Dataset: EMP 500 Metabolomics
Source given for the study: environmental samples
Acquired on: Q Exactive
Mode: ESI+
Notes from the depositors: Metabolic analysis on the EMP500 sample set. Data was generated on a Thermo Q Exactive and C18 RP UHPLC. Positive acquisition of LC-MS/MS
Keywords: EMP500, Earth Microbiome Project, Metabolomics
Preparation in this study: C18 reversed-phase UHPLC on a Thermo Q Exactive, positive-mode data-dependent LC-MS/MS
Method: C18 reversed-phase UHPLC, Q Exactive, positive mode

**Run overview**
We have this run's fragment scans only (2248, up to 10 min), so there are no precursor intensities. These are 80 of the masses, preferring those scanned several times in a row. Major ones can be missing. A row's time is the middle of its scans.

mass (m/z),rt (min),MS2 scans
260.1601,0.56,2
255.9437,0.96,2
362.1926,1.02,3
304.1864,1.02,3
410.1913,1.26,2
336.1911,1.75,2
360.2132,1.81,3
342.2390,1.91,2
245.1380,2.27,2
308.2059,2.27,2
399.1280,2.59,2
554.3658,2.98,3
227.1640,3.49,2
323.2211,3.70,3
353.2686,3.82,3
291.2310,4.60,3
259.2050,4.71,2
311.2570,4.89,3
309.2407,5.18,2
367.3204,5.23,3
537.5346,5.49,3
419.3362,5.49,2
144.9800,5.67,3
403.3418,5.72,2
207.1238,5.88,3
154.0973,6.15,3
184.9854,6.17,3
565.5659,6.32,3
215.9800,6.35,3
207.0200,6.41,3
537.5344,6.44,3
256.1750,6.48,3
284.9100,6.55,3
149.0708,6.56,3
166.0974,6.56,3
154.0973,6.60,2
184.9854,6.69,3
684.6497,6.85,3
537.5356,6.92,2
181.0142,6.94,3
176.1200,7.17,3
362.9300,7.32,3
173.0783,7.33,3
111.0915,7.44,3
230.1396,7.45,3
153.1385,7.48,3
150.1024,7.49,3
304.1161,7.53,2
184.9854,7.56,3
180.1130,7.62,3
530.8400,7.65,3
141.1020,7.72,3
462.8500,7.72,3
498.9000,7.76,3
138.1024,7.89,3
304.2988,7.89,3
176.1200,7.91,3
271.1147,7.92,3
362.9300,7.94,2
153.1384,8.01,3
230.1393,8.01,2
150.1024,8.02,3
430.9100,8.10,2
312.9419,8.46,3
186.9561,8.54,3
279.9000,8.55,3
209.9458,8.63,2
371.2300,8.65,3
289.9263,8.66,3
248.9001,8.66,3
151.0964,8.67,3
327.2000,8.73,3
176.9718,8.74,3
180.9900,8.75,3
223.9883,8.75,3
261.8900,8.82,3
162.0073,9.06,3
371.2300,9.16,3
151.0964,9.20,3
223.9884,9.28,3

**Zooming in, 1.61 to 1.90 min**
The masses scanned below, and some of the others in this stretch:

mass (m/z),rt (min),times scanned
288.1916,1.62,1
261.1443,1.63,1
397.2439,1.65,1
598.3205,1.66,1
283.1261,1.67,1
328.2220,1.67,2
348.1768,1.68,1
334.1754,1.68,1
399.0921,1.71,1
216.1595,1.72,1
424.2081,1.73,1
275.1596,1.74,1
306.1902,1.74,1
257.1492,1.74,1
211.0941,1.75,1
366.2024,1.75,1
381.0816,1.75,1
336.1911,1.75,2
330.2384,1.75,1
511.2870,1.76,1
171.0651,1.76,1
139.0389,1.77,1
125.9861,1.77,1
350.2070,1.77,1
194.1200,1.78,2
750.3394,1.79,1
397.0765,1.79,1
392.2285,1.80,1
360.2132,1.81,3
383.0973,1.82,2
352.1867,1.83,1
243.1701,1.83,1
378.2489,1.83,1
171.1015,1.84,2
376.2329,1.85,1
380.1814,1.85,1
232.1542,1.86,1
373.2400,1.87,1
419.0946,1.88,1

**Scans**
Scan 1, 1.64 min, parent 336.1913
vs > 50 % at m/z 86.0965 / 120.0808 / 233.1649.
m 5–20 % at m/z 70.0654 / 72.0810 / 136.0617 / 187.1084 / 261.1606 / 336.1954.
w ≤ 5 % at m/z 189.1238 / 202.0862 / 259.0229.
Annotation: [M+H]+ of C17H25N3O4; a weak lead is Phe-Leu-Gly, CC(C)CC(NC(=O)C(N)Cc1ccccc1)C(=O)NCC(=O)O or something close to it. (p = 0.52).
Annotated peaks:
- 70.0654 C4H8N+
- 72.0810 C4H10N+
- 86.0965 C5H12N+
- 120.0808 C8H10N+
- 187.1084 C8H15N2O3+
- 189.1238 C8H17N2O3+
- 202.0862 C12H12NO2+
- 233.1649 C14H21N2O+
- 261.1606 C15H21N2O2+
- 336.1954 C17H26N3O4+ precursor

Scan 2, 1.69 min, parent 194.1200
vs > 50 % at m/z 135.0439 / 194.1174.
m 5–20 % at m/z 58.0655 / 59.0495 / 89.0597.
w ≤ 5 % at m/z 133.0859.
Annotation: Likely formula C11H15NO2 ([M+H]+, ion C11H16NO2+). (p = 0.82).
Annotated peaks:
- 58.0655 C3H8N+
- 59.0495 C3H7O+
- 135.0439 C8H7O2+
- 194.1174 C11H16NO2+ precursor
Candidates for C11H15NO2 [M+H]+, with the chance of each:
- Butyl 4-aminobenzoate, CCCCOC(=O)c1ccc(N)cc1 0.20
- pentyl pyridine-4-carboxylate, CCCCCOC(=O)c1ccncc1 0.04
- other 0.76

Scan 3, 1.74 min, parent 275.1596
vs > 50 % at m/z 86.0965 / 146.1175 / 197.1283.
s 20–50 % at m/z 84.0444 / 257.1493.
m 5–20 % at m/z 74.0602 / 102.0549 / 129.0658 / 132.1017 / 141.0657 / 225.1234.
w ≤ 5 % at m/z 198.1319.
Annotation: Likely formula C12H22N2O5 ([M+H]+, ion C12H23N2O5+). (p = 0.99).
Annotated peaks:
- 74.0602 C3H8NO+
- 84.0444 C4H6NO+
- 86.0965 C5H12N+
- 102.0549 C4H8NO2+
- 129.0658 C5H9N2O2+
- 132.1017 C6H14NO2+
- 141.0657 C6H9N2O2+
- 146.1175 C7H16NO2+
- 197.1283 C10H17N2O2+
- 225.1234 C11H17N2O3+
- 257.1493 C12H21N2O4+
Candidates for C12H22N2O5 [M+H]+, with the chance of each:
- COC(=O)C(CC(C)C)NC(=O)C(N)CCC(=O)O (in silico) 0.18
- other 0.82

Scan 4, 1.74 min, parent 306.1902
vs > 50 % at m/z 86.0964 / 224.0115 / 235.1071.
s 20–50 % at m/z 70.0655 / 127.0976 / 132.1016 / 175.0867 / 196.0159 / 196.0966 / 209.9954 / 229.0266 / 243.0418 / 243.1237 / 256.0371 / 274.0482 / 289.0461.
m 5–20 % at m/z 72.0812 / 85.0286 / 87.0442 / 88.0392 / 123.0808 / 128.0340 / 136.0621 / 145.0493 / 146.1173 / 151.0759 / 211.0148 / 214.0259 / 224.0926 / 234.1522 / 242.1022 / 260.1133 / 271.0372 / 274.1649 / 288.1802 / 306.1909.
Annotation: Best ion formula, uncertain: C14H28NO6+. A better scan would help confirm this. Some main peaks are unassigned, so the spectrum may be mixed.

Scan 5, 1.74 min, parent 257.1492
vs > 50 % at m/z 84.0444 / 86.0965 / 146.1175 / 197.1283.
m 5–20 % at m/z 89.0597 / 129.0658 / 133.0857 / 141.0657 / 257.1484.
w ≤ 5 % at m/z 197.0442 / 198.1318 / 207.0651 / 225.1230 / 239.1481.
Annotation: Appears at about the same time as scan 3, and the two masses fit one molecule, C12H22N2O5, as [M+H]+ there and [M+H-H2O]+ here. That would make the ion C12H21N2O4+.
Annotated peaks:
- 84.0444 C4H6NO+
- 86.0965 C5H12N+
- 89.0597 C4H9O2+
- 129.0658 C5H9N2O2+
- 133.0857 C6H13O3+
- 141.0657 C6H9N2O2+
- 146.1175 C7H16NO2+
- 197.1283 C10H17N2O2+
- 225.1230 C11H17N2O3+
- 257.1484 C12H21N2O4+ precursor
Candidates for C12H20N2O4 [M+H]+, with the chance of each:
- Pyroglutamylleucine methyl ester, COC(=O)C(CC(C)C)NC(=O)C1CCC(=O)N1 0.18
- other 0.82

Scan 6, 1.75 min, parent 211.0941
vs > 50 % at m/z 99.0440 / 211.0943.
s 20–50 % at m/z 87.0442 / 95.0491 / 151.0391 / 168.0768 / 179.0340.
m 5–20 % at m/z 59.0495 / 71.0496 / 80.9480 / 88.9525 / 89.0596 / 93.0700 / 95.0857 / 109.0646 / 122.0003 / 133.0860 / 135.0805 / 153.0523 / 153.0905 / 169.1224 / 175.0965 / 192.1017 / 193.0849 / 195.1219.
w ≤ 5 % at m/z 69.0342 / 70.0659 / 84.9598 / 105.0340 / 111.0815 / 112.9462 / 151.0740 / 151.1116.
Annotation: Likely formula C9H16O4 ([M+Na]+, ion C9H16NaO4+). A better scan would help confirm this. (p = 0.71).
Annotated peaks:
- 59.0495 C3H7O+
- 69.0342 C4H5O+
- 71.0496 C4H7O+
- 87.0442 C4H7O2+
- 89.0596 C4H9O2+
- 93.0700 C7H9+
- 95.0491 C6H7O+
- 95.0857 C7H11+
- 99.0440 C5H7O2+
- 105.0340 C7H5O+
- 109.0646 C7H9O+
- 133.0860 C6H13O3+
- 135.0805 C9H11O+
- 153.0523 C6H10NaO3+
- 153.0905 C9H13O2+
- 175.0965 C8H15O4+
- 211.0943 C9H16NaO4+ precursor

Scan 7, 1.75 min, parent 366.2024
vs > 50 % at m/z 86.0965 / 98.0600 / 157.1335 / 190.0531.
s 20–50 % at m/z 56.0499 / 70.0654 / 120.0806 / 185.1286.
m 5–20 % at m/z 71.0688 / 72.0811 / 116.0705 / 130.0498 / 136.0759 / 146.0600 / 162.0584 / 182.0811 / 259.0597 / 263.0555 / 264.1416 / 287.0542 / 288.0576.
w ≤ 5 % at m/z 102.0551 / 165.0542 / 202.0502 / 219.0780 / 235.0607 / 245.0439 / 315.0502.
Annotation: Likely formula C18H27N3O5 ([M+H]+, ion C18H28N3O5+). A better scan would help confirm this. (p = 0.79).
Annotated peaks:
- 56.0499 C3H6N+
- 70.0654 C4H8N+
- 72.0811 C4H10N+
- 86.0965 C5H12N+
- 98.0600 C5H8NO+
- 102.0551 C4H8NO2+
- 116.0705 C5H10NO2+
- 120.0806 C8H10N+
- 130.0498 C5H8NO3+
- 136.0759 C8H10NO+
- 146.0600 C9H8NO+
- 157.1335 C8H17N2O+
- 165.0542 C9H9O3+
- 182.0811 C9H12NO3+
- 185.1286 C9H17N2O2+
- 235.0607 C12H11O5+

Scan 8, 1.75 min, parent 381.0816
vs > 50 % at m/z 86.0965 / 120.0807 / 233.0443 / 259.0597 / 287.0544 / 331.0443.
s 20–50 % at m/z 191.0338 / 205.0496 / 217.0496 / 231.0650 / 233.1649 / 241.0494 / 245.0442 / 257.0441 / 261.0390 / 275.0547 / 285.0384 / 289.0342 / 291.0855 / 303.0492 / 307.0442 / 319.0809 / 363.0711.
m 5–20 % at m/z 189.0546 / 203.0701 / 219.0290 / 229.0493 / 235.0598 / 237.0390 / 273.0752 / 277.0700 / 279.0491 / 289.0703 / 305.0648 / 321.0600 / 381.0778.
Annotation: Mass differences fit H2O to 363.0711, C2H4O2 to 321.0600, C6H10O5 to 219.0290, C6H8O6 to 205.0496. Fragments with one fitting formula: 120.0807 C8H10N+, 86.0965 C5H12N+. Often a marker: 120.0807 (phenylalanine immonium), 86.0965 (leucine or isoleucine immonium); isomers are possible. No confident formula. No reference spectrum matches.

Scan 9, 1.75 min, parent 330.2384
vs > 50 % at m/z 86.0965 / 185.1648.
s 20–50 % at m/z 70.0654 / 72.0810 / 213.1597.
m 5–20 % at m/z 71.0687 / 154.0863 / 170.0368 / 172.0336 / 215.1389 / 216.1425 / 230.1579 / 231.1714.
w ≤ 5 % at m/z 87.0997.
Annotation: Likely formula C16H31N3O4 ([M+H]+, ion C16H32N3O4+). (p = 0.97).
Annotated peaks:
- 70.0654 C4H8N+
- 72.0810 C4H10N+
- 86.0965 C5H12N+
- 154.0863 C8H12NO2+
- 185.1648 C10H21N2O+
- 213.1597 C11H21N2O2+
- 215.1389 C10H19N2O3+
- 231.1714 C11H23N2O3+
Candidates for C16H31N3O4 [M+H]+, with the chance of each:
- Leu-Val-Val, CC(C)CC(N)C(=O)NC(C(=O)NC(C(=O)O)C(C)C)C(C)C 0.11
- Ile-Val-Val, CCC(C)C(N)C(=O)NC(C(=O)NC(C(=O)O)C(C)C)C(C)C 0.05
- Val-Ile-Val, CCC(C)C(NC(=O)C(N)C(C)C)C(=O)NC(C(=O)O)C(C)C 0.05
- Val-Leu-Val, CC(C)CC(NC(=O)C(N)C(C)C)C(=O)NC(C(=O)O)C(C)C 0.03
- other 0.76

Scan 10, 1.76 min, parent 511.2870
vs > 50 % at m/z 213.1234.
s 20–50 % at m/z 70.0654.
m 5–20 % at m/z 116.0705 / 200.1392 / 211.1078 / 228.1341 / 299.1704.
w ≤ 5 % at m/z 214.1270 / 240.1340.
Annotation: Likely formula C23H38N6O7 ([M+H]+, ion C23H39N6O7+). (p = 0.99).
Annotated peaks:
- 70.0654 C4H8N+
- 116.0705 C5H10NO2+
- 200.1392 C9H18N3O2+
- 211.1078 C10H15N2O3+
- 213.1234 C10H17N2O3+
- 228.1341 C10H18N3O3+
- 240.1340 C11H18N3O3+
- 299.1704 C13H23N4O4+

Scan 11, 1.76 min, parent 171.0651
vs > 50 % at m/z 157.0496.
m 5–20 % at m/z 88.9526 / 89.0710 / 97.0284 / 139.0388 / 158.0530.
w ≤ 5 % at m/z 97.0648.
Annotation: Likely formula C8H10O4 ([M+H]+, ion C8H11O4+). (p = 0.98).
Annotated peaks:
- 97.0284 C5H5O2+
- 97.0648 C6H9O+
- 139.0388 C7H7O3+
- 157.0496 C7H9O4+
Candidates for C8H10O4 [M+H]+, with the chance of each:
- methyl 2,5-dimethyl-4-oxofuran-3-carboxylate, COC(=O)C1=C(C)OC(C)C1=O 0.35
- methyl 2-hydroxy-6-oxocyclohexene-1-carboxylate, COC(=O)C1=C(O)CCCC1=O 0.11
- methyl 3-ethyl-5-oxo-2H-furan-4-carboxylate, CCC1=C(C(=O)OC)C(=O)OC1 0.03
- other 0.51

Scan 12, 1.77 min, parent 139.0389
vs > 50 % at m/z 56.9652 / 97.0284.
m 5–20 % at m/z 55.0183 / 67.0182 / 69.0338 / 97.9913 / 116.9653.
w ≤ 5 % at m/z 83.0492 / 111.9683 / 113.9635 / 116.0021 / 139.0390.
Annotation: Best ion formula, uncertain: C7H7O3+. May be an in-source fragment. Some main peaks are unassigned, so the spectrum may be mixed.

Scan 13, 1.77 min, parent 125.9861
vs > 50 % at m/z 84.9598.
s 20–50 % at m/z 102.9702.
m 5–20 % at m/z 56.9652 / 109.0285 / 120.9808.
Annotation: Reads as calcium adduct ion (CaC3H4NO2+). (p = 0.65)

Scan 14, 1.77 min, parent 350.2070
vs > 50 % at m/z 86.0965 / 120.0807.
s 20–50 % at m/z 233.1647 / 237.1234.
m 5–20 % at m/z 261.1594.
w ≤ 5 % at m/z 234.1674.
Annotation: [M+H]+ of C18H27N3O4; a weak lead is Phe-Ile-Ala, CCC(C)C(NC(=O)C(N)Cc1ccccc1)C(=O)NC(C)C(=O)O or something close to it. (p = 0.52). Likely class: Polypeptides.
Annotated peaks:
- 86.0965 C5H12N+
- 120.0807 C8H10N+
- 233.1647 C14H21N2O+
- 237.1234 C12H17N2O3+
- 261.1594 C15H21N2O2+
Candidates for C18H27N3O4 [M+H]+, with the chance of each:
- Phe-Ile-Ala, CCC(C)C(NC(=O)C(N)Cc1ccccc1)C(=O)NC(C)C(=O)O 0.06
- Leu-Phe-Ala, CC(C)CC(N)C(=O)NC(Cc1ccccc1)C(=O)NC(C)C(=O)O 0.06
- Ile-Phe-Ala, CCC(C)C(N)C(=O)NC(Cc1ccccc1)C(=O)NC(C)C(=O)O 0.04
- Phe-Ala-Ile, CCC(C)C(NC(=O)C(C)NC(=O)C(N)Cc1ccccc1)C(=O)O 0.03
- other 0.81

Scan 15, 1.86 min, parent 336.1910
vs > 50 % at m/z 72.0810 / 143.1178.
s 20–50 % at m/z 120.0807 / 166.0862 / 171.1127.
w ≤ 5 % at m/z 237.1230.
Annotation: [M+H]+ of C17H25N3O4; a weak lead is Ala-Val-Phe, CC(N)C(=O)NC(C(=O)NC(Cc1ccccc1)C(=O)O)C(C)C or something close to it. (p = 0.53).
Annotated peaks:
- 72.0810 C4H10N+
- 120.0807 C8H10N+
- 143.1178 C7H15N2O+
- 166.0862 C9H12NO2+
- 171.1127 C8H15N2O2+
- 237.1230 C12H17N2O3+
Candidates for C17H25N3O4 [M+H]+, with the chance of each:
- Ala-Val-Phe, CC(N)C(=O)NC(C(=O)NC(Cc1ccccc1)C(=O)O)C(C)C 0.25
- Val-Ala-Phe, CC(NC(=O)C(N)C(C)C)C(=O)NC(Cc1ccccc1)C(=O)O 0.07
- other 0.68

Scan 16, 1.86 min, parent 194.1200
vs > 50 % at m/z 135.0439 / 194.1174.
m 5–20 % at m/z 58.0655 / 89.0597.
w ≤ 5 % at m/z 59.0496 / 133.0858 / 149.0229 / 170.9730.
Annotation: Likely formula C11H15NO2 ([M+H]+, ion C11H16NO2+). (p = 0.83).
Annotated peaks:
- 58.0655 C3H8N+
- 59.0496 C3H7O+
- 135.0439 C8H7O2+
- 194.1174 C11H16NO2+ precursor
Candidates for C11H15NO2 [M+H]+, with the chance of each:
- Butyl 4-aminobenzoate, CCCCOC(=O)c1ccc(N)cc1 0.20
- pentyl pyridine-4-carboxylate, CCCCCOC(=O)c1ccncc1 0.04
- other 0.76

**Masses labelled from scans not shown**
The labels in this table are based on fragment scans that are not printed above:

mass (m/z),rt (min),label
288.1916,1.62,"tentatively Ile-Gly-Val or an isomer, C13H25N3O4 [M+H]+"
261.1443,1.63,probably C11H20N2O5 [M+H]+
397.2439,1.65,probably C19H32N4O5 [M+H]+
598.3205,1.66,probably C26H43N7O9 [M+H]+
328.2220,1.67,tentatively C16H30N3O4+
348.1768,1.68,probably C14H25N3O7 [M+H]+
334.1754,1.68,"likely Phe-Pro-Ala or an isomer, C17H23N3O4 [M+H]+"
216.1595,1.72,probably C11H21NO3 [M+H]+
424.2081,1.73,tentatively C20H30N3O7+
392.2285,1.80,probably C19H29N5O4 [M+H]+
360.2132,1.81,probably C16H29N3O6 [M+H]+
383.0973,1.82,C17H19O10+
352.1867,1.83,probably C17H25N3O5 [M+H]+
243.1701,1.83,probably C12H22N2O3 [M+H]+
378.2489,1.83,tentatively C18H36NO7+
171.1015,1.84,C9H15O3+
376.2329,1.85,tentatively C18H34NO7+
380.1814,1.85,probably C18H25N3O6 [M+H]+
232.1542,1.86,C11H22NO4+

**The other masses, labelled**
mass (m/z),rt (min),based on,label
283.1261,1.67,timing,probably [M+Na]+ of the molecule that gives 261.1443 (C11H20N2O5)
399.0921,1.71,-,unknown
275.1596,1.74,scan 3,probably C12H22N2O5 [M+H]+
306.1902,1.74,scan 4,tentatively C14H28NO6+ (the spectrum may be mixed)
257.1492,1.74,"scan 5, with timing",probably [M+H-H2O]+ of the molecule that gives 275.1596 (C12H22N2O5)
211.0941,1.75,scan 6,probably C9H16O4 [M+Na]+
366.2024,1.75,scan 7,probably C18H27N3O5 [M+H]+
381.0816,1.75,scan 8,unknown
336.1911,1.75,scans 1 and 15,"tentatively Phe-Leu-Gly or an isomer, C17H25N3O4 [M+H]+"
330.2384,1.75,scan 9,probably C16H31N3O4 [M+H]+
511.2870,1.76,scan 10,probably C23H38N6O7 [M+H]+
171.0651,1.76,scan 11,probably C8H10O4 [M+H]+
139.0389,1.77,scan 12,tentatively C7H7O3+ (the spectrum may be mixed)
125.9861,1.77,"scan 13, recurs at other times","probably a calcium adduct ion (perhaps background, or a peak's tail)"
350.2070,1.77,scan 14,"tentatively Phe-Ile-Ala or an isomer, C18H27N3O4 [M+H]+"
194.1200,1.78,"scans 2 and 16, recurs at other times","probably C11H15NO2 [M+H]+ (perhaps background, or a peak's tail)"
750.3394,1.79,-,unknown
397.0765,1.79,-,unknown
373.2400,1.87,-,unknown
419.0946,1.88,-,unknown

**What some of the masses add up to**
- At 1.63 min, 2 masses probably come from one molecule, C11H20N2O5: 261.1443 [M+H]+ and 283.1261 [M+Na]+.
- At 1.74 min, 2 masses probably come from one molecule, C12H22N2O5: 275.1596 [M+H]+ and 257.1492 [M+H-H2O]+.